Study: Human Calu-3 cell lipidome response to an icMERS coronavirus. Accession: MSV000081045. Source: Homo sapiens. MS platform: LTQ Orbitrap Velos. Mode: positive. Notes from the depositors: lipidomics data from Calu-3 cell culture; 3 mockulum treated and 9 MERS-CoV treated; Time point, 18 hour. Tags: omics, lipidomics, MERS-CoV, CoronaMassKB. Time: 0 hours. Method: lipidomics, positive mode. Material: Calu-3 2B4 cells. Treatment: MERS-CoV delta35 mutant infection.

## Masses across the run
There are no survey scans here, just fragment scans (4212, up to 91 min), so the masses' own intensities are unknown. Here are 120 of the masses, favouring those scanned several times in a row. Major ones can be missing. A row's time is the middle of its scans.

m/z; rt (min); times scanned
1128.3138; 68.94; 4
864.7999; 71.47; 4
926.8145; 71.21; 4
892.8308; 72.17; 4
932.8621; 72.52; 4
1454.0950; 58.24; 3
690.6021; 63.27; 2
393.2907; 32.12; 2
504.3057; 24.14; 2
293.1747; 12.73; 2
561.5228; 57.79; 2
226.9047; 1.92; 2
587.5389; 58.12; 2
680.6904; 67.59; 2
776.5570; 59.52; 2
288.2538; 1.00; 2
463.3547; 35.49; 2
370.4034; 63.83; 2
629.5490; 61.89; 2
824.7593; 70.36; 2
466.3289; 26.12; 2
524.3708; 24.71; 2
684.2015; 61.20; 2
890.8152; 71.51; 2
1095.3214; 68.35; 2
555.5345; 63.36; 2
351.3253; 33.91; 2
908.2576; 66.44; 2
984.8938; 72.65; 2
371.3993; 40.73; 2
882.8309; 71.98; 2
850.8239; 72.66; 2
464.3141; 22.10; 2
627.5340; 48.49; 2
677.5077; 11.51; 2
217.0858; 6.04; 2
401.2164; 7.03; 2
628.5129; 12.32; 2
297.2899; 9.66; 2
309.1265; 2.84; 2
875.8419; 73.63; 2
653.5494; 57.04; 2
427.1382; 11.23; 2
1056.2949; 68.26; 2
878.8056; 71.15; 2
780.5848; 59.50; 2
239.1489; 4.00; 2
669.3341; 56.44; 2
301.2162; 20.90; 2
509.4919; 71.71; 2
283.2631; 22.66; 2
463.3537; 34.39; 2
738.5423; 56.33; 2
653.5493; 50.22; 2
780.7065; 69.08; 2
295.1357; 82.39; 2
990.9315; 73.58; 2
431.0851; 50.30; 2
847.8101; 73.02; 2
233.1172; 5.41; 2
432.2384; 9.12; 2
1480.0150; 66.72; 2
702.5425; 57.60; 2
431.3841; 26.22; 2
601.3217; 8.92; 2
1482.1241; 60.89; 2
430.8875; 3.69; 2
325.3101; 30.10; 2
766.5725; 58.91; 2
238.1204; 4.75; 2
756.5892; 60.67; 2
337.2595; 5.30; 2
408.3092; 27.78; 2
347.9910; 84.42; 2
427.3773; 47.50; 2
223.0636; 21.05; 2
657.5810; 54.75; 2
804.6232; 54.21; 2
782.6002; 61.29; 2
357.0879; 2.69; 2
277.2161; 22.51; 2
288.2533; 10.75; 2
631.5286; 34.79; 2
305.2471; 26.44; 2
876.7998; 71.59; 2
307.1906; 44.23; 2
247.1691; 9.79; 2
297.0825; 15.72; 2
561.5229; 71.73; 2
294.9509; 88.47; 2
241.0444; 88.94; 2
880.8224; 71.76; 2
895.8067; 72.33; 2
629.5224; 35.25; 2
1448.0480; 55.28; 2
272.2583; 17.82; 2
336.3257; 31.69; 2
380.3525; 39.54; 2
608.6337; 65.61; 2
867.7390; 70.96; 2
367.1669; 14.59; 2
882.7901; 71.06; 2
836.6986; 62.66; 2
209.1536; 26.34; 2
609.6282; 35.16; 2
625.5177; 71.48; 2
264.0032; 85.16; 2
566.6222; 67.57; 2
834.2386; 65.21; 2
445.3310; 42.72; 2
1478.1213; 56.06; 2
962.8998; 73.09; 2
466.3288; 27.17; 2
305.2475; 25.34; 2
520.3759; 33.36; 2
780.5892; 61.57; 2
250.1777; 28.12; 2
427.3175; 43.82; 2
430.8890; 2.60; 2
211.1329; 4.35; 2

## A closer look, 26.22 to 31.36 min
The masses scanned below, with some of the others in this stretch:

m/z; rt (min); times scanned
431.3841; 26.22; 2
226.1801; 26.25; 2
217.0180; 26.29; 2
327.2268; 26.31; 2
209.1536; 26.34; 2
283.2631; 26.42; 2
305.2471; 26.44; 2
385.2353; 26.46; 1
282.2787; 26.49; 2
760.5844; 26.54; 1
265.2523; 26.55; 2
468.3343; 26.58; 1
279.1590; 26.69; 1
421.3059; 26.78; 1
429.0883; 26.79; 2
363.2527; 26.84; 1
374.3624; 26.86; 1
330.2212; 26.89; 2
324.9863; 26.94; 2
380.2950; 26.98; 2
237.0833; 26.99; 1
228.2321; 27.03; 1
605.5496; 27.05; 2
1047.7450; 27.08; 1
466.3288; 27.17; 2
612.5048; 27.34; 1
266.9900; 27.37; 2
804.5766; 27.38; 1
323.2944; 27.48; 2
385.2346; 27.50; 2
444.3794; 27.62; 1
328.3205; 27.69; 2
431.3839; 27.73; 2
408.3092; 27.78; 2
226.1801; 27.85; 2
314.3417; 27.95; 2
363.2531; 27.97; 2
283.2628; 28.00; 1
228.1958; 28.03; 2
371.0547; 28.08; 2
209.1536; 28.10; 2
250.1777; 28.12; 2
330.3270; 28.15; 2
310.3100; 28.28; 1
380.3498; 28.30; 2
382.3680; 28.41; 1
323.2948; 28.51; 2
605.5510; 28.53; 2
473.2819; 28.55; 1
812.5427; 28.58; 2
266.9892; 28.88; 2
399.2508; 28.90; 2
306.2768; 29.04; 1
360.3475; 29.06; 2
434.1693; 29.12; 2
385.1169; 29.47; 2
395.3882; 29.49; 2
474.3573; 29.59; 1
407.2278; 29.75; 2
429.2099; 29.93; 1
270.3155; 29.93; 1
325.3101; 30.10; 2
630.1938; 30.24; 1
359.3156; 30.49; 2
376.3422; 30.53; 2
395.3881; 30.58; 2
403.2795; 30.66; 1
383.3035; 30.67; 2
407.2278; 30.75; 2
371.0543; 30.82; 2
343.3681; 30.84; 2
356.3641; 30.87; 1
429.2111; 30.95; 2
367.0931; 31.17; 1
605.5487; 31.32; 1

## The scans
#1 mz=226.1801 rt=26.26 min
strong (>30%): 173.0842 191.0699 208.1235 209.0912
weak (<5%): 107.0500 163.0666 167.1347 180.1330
The ion is C13H24NO2+. A better scan would help confirm this. Some main peaks are unassigned, so the spectrum may be mixed.

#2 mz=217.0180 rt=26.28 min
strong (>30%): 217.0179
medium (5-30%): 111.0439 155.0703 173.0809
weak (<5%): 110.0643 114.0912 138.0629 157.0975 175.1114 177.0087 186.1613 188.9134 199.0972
Low-mass fragments fit 111.0439 C6H7O2+. Formula: undetermined. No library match.

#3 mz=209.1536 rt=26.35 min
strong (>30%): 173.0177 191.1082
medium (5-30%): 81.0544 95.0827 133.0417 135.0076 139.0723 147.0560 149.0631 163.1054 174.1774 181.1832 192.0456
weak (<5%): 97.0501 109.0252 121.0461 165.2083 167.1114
The ion is C13H21O2+. A better scan would help confirm this. Some main peaks are unassigned, so the spectrum may be mixed.

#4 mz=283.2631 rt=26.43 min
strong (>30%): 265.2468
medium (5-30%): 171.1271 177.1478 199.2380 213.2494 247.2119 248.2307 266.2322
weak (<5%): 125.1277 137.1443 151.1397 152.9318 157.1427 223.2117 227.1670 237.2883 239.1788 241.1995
Ion formula probably C18H35O2+. Some main peaks are unassigned, so the spectrum may be mixed.

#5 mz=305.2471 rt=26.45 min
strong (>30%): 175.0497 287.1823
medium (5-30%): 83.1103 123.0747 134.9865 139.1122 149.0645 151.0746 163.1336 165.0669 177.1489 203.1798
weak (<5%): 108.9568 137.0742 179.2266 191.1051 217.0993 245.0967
Ion formula probably C20H33O2+. Some main peaks are unassigned, so the spectrum may be mixed.

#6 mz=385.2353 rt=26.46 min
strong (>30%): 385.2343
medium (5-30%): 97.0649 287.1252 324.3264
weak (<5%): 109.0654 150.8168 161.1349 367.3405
C22H34NaO4+; most likely C22H34O4 as [M+Na]+. No structure assigned. Confidence 0.91. Class: Benzene and substituted derivatives.
Peak assignments: 97.0649 = C6H9O+; 109.0654 = C7H9O+; 287.1252 = C15H20NaO4+ (C7H14 lost); 385.2343 = C22H34NaO4+ (precursor)

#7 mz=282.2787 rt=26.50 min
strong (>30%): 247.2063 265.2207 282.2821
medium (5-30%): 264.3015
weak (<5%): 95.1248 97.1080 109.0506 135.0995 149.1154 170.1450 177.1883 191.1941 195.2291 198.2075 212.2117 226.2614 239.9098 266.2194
Ion formula probably C18H36NO+. Some main peaks are unassigned, so the spectrum may be mixed.

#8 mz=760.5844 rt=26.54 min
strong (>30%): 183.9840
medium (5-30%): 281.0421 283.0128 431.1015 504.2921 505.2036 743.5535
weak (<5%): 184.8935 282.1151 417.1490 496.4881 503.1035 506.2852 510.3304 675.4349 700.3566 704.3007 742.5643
Ion formula probably C42H83NO8P+. A better scan would help confirm this. Some main peaks are unassigned, so the spectrum may be mixed.

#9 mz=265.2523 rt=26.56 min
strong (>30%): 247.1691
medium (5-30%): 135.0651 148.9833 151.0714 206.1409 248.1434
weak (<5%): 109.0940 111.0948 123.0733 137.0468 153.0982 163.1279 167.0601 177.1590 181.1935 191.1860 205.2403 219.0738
Ion formula probably C18H33O+. This ion alone may not settle the call. Some main peaks are unassigned, so the spectrum may be mixed.

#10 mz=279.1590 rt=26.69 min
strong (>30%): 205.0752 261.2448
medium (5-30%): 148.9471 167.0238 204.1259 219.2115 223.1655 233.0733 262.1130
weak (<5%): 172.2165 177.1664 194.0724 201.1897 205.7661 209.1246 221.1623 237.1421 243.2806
The ion is C16H23O4+. A better scan would help confirm this. Some main peaks are unassigned, so the spectrum may be mixed.

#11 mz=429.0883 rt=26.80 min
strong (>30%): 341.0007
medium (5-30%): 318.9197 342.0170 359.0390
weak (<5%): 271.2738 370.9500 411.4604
Reads as siloxane background ion. A better scan would help confirm this. Confidence 0.93.

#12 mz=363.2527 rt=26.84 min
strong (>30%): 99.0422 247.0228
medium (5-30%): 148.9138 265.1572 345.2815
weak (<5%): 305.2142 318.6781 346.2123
The ion is C22H35O4+. A better scan would help confirm this. Some main peaks are unassigned, so the spectrum may be mixed.

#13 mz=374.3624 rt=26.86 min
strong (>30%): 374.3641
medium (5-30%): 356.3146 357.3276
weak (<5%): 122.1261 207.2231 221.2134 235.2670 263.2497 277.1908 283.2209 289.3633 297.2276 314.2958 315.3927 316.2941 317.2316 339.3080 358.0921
The ion is C22H48NO3+. A better scan would help confirm this.

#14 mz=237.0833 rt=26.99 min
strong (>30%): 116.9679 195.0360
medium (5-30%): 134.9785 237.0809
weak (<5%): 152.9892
Reads as inorganic or metal-containing ion. Confidence 0.93.

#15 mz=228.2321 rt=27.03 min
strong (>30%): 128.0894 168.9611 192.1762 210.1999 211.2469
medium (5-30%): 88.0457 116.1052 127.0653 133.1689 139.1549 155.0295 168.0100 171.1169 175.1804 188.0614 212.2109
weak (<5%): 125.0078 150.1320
Ion formula probably C14H30NO+. A better scan would help confirm this. Some main peaks are unassigned, so the spectrum may be mixed.

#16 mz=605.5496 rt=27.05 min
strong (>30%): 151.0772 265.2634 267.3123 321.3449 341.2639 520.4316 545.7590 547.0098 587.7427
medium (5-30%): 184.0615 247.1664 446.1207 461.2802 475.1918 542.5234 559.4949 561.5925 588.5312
The ion is C39H73O4+. A better scan would help confirm this.

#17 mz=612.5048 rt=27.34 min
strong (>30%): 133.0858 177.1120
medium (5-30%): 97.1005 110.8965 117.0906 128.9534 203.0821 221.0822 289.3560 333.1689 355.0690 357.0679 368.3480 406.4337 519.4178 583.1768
Low-mass fragments fit 133.0858 C6H13O3+, 117.0906 C6H13O2+, 97.1005 C7H13+. Often a marker: 133.0858 (polyethylene glycol unit); isomers are possible. Formula: undetermined. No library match.

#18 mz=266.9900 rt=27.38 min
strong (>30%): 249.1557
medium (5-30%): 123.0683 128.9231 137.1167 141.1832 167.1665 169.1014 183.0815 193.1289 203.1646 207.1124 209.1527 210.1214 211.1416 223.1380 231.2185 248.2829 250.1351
Reads as inorganic or metal-containing ion. A better scan would help confirm this. Confidence 0.78.

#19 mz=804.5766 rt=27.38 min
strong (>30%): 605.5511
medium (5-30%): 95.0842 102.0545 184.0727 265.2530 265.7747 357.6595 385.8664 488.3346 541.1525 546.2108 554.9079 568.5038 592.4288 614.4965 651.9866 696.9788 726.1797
Ion formula probably C43H83NO10P+. A better scan would help confirm this. Confidence 0.56.
Chance of each structure for C43H82NO10P [M+H]+: 17% CCCCCCCCC=CCCCCCCCC(=O)OC(COC(=O)CCCCCCCCCCCCCCCCC)COP(=O)(O)OCCNCC(=O)O; 6% PT(18:0/18:1(9Z)), CCCCCCCCC=CCCCCCCCC(=O)OC(COC(=O)CCCCCCCCCCCCCCCCC)COP(=O)(O)OC(C)C(N)C(=O)O; 77% none of these
Peak assignments: 102.0545 = C4H8NO2+; 184.0727 = C5H15NO4P+; 265.2530 = C18H33O+; 488.3346 = C22H51NO8P+; 605.5511 = C39H73O4+; 614.4965 = C35H68NO7+

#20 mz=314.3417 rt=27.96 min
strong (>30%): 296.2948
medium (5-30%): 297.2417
The ion is C20H44NO+. A better scan would help confirm this. Some main peaks are unassigned, so the spectrum may be mixed.

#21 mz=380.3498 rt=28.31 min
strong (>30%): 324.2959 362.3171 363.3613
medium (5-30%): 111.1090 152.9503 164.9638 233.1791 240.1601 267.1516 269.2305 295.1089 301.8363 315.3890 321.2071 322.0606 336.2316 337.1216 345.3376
Ion formula probably C22H47NNaO2+. This ion alone may not settle the call.

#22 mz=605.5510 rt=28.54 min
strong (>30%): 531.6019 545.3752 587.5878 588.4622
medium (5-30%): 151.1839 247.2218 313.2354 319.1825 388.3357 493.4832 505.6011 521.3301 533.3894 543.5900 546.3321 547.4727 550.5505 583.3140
The ion is C39H73O4+. A better scan would help confirm this.

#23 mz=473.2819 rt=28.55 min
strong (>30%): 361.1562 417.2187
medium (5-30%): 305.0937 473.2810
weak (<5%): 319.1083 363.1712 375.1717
C28H42O4P+; most likely C28H41O4P as [M+H]+. No structure assigned. Confidence 0.92. Class: Organic phosphoric acids and derivatives.
Chance of each structure for C28H41O4P [M+H]+: 49% CC(C)(C)c1cc2c(c(C(C)(C)C)c1)OP(=O)(O)Oc1c-2cc(C(C)(C)C)cc1C(C)(C)C; 3% CCCc1cc2c(c(C(C)(C)C)c1)OP(=O)(O)Oc1c(cc(CCC)cc1C(C)(C)C)CC2; 48% none of these
Peak assignments: 305.0937 = C16H18O4P+; 361.1562 = C20H26O4P+; 417.2187 = C24H34O4P+ (C4H8 lost); 473.2810 = C28H42O4P+ (precursor)

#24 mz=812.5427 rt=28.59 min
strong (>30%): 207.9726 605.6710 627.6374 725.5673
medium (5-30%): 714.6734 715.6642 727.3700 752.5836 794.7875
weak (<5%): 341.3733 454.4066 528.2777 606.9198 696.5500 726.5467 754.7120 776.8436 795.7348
Ion formula probably C44H79NO10P+. Some main peaks are unassigned, so the spectrum may be mixed.

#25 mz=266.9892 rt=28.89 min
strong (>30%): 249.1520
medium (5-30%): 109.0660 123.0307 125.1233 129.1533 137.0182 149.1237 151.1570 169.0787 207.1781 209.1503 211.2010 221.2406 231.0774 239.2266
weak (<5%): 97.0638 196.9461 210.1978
Reads as inorganic or metal-containing ion. A better scan would help confirm this. Confidence 0.78.

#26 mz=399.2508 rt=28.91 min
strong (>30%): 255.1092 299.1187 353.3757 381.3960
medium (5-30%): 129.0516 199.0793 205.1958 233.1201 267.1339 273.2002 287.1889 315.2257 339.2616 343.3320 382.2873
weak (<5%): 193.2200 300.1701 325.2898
Ion formula probably C18H40O7P+. A better scan would help confirm this. Some main peaks are unassigned, so the spectrum may be mixed.

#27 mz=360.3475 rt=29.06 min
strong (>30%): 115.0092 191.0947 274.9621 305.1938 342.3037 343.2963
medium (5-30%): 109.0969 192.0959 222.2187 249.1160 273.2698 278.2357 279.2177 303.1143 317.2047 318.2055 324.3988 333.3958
Ion formula probably C21H46NO3+. A better scan would help confirm this. Some main peaks are unassigned, so the spectrum may be mixed.

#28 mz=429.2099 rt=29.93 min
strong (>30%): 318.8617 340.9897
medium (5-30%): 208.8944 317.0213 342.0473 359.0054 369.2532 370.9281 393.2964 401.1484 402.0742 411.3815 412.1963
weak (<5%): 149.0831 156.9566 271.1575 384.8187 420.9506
The ion is C20H38NaO4S2+. This ion alone may not settle the call.

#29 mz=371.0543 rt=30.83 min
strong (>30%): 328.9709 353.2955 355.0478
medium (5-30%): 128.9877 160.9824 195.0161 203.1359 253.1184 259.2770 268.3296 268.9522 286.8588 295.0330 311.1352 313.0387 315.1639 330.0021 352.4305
Reads as metal adduct ion. A better scan would help confirm this. Confidence 0.68.

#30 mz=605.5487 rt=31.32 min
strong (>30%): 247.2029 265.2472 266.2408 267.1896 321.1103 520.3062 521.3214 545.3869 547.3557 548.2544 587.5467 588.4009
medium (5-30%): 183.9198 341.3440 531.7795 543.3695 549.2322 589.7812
The ion is C39H73O4+. A better scan would help confirm this.

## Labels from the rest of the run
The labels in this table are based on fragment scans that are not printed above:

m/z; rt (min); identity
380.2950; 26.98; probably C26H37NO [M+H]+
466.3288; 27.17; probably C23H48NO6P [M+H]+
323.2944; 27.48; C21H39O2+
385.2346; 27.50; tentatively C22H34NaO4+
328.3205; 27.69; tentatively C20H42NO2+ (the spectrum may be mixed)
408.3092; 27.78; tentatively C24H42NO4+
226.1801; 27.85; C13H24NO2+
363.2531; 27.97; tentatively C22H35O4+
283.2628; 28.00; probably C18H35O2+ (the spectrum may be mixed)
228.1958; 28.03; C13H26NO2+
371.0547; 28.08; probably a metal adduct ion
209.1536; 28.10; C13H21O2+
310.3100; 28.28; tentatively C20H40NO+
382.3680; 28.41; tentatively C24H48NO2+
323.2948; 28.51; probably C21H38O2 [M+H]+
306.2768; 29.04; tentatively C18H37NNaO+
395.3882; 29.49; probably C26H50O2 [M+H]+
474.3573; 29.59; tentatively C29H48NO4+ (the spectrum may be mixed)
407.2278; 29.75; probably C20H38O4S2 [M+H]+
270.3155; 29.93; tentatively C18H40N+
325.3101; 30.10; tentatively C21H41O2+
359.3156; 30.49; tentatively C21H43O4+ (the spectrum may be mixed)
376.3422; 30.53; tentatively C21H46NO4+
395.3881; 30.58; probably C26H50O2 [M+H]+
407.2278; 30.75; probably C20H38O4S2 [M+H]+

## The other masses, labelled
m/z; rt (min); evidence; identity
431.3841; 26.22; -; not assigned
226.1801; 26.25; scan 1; probably C13H24NO2+ (the spectrum may be mixed)
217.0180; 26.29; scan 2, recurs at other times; not assigned (perhaps background, or a peak's tail)
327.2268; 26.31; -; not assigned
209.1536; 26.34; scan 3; probably C13H21O2+ (the spectrum may be mixed)
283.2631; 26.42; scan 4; tentatively C18H35O2+ (the spectrum may be mixed)
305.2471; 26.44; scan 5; tentatively C20H33O2+ (the spectrum may be mixed)
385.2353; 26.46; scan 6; probably C22H34O4 [M+Na]+
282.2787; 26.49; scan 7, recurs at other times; tentatively C18H36NO+ (the spectrum may be mixed) (perhaps background, or a peak's tail)
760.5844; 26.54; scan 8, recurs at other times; tentatively C42H83NO8P+ (the spectrum may be mixed) (perhaps background, or a peak's tail)
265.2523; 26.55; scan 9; tentatively C18H33O+ (the spectrum may be mixed)
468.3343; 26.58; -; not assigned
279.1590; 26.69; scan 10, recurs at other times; probably C16H23O4+ (the spectrum may be mixed) (perhaps background, or a peak's tail)
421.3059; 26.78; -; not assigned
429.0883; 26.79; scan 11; probably a siloxane background ion
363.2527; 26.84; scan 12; probably C22H35O4+ (the spectrum may be mixed)
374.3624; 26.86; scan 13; probably C22H48NO3+
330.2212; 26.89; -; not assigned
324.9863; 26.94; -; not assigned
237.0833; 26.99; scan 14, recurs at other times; probably an inorganic or metal-containing ion (perhaps background, or a peak's tail)
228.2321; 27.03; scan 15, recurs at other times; tentatively C14H30NO+ (the spectrum may be mixed) (perhaps background, or a peak's tail)
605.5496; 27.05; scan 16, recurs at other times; probably C39H73O4+ (perhaps background, or a peak's tail)
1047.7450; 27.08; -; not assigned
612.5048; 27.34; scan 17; not assigned
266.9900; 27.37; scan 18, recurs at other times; probably an inorganic or metal-containing ion (perhaps background, or a peak's tail)
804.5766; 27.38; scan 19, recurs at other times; tentatively C43H83NO10P+ (perhaps background, or a peak's tail)
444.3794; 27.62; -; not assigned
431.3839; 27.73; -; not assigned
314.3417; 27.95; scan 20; probably C20H44NO+ (the spectrum may be mixed)
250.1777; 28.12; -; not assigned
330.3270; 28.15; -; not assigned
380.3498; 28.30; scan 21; tentatively C22H47NNaO2+
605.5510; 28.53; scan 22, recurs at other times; probably C39H73O4+ (perhaps background, or a peak's tail)
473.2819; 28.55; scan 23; probably C28H41O4P [M+H]+
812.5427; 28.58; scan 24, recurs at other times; tentatively C44H79NO10P+ (the spectrum may be mixed) (perhaps background, or a peak's tail)
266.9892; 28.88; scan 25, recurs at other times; probably an inorganic or metal-containing ion (perhaps background, or a peak's tail)
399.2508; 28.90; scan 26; tentatively C18H40O7P+ (the spectrum may be mixed)
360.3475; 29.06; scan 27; tentatively C21H46NO3+ (the spectrum may be mixed)
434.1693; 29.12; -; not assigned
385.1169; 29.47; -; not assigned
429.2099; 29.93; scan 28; probably C20H38NaO4S2+
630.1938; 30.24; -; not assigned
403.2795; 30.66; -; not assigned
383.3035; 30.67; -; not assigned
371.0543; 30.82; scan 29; probably a metal adduct ion
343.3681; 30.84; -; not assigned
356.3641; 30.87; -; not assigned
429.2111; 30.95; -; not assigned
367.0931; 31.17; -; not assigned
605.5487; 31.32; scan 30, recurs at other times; probably C39H73O4+ (perhaps background, or a peak's tail)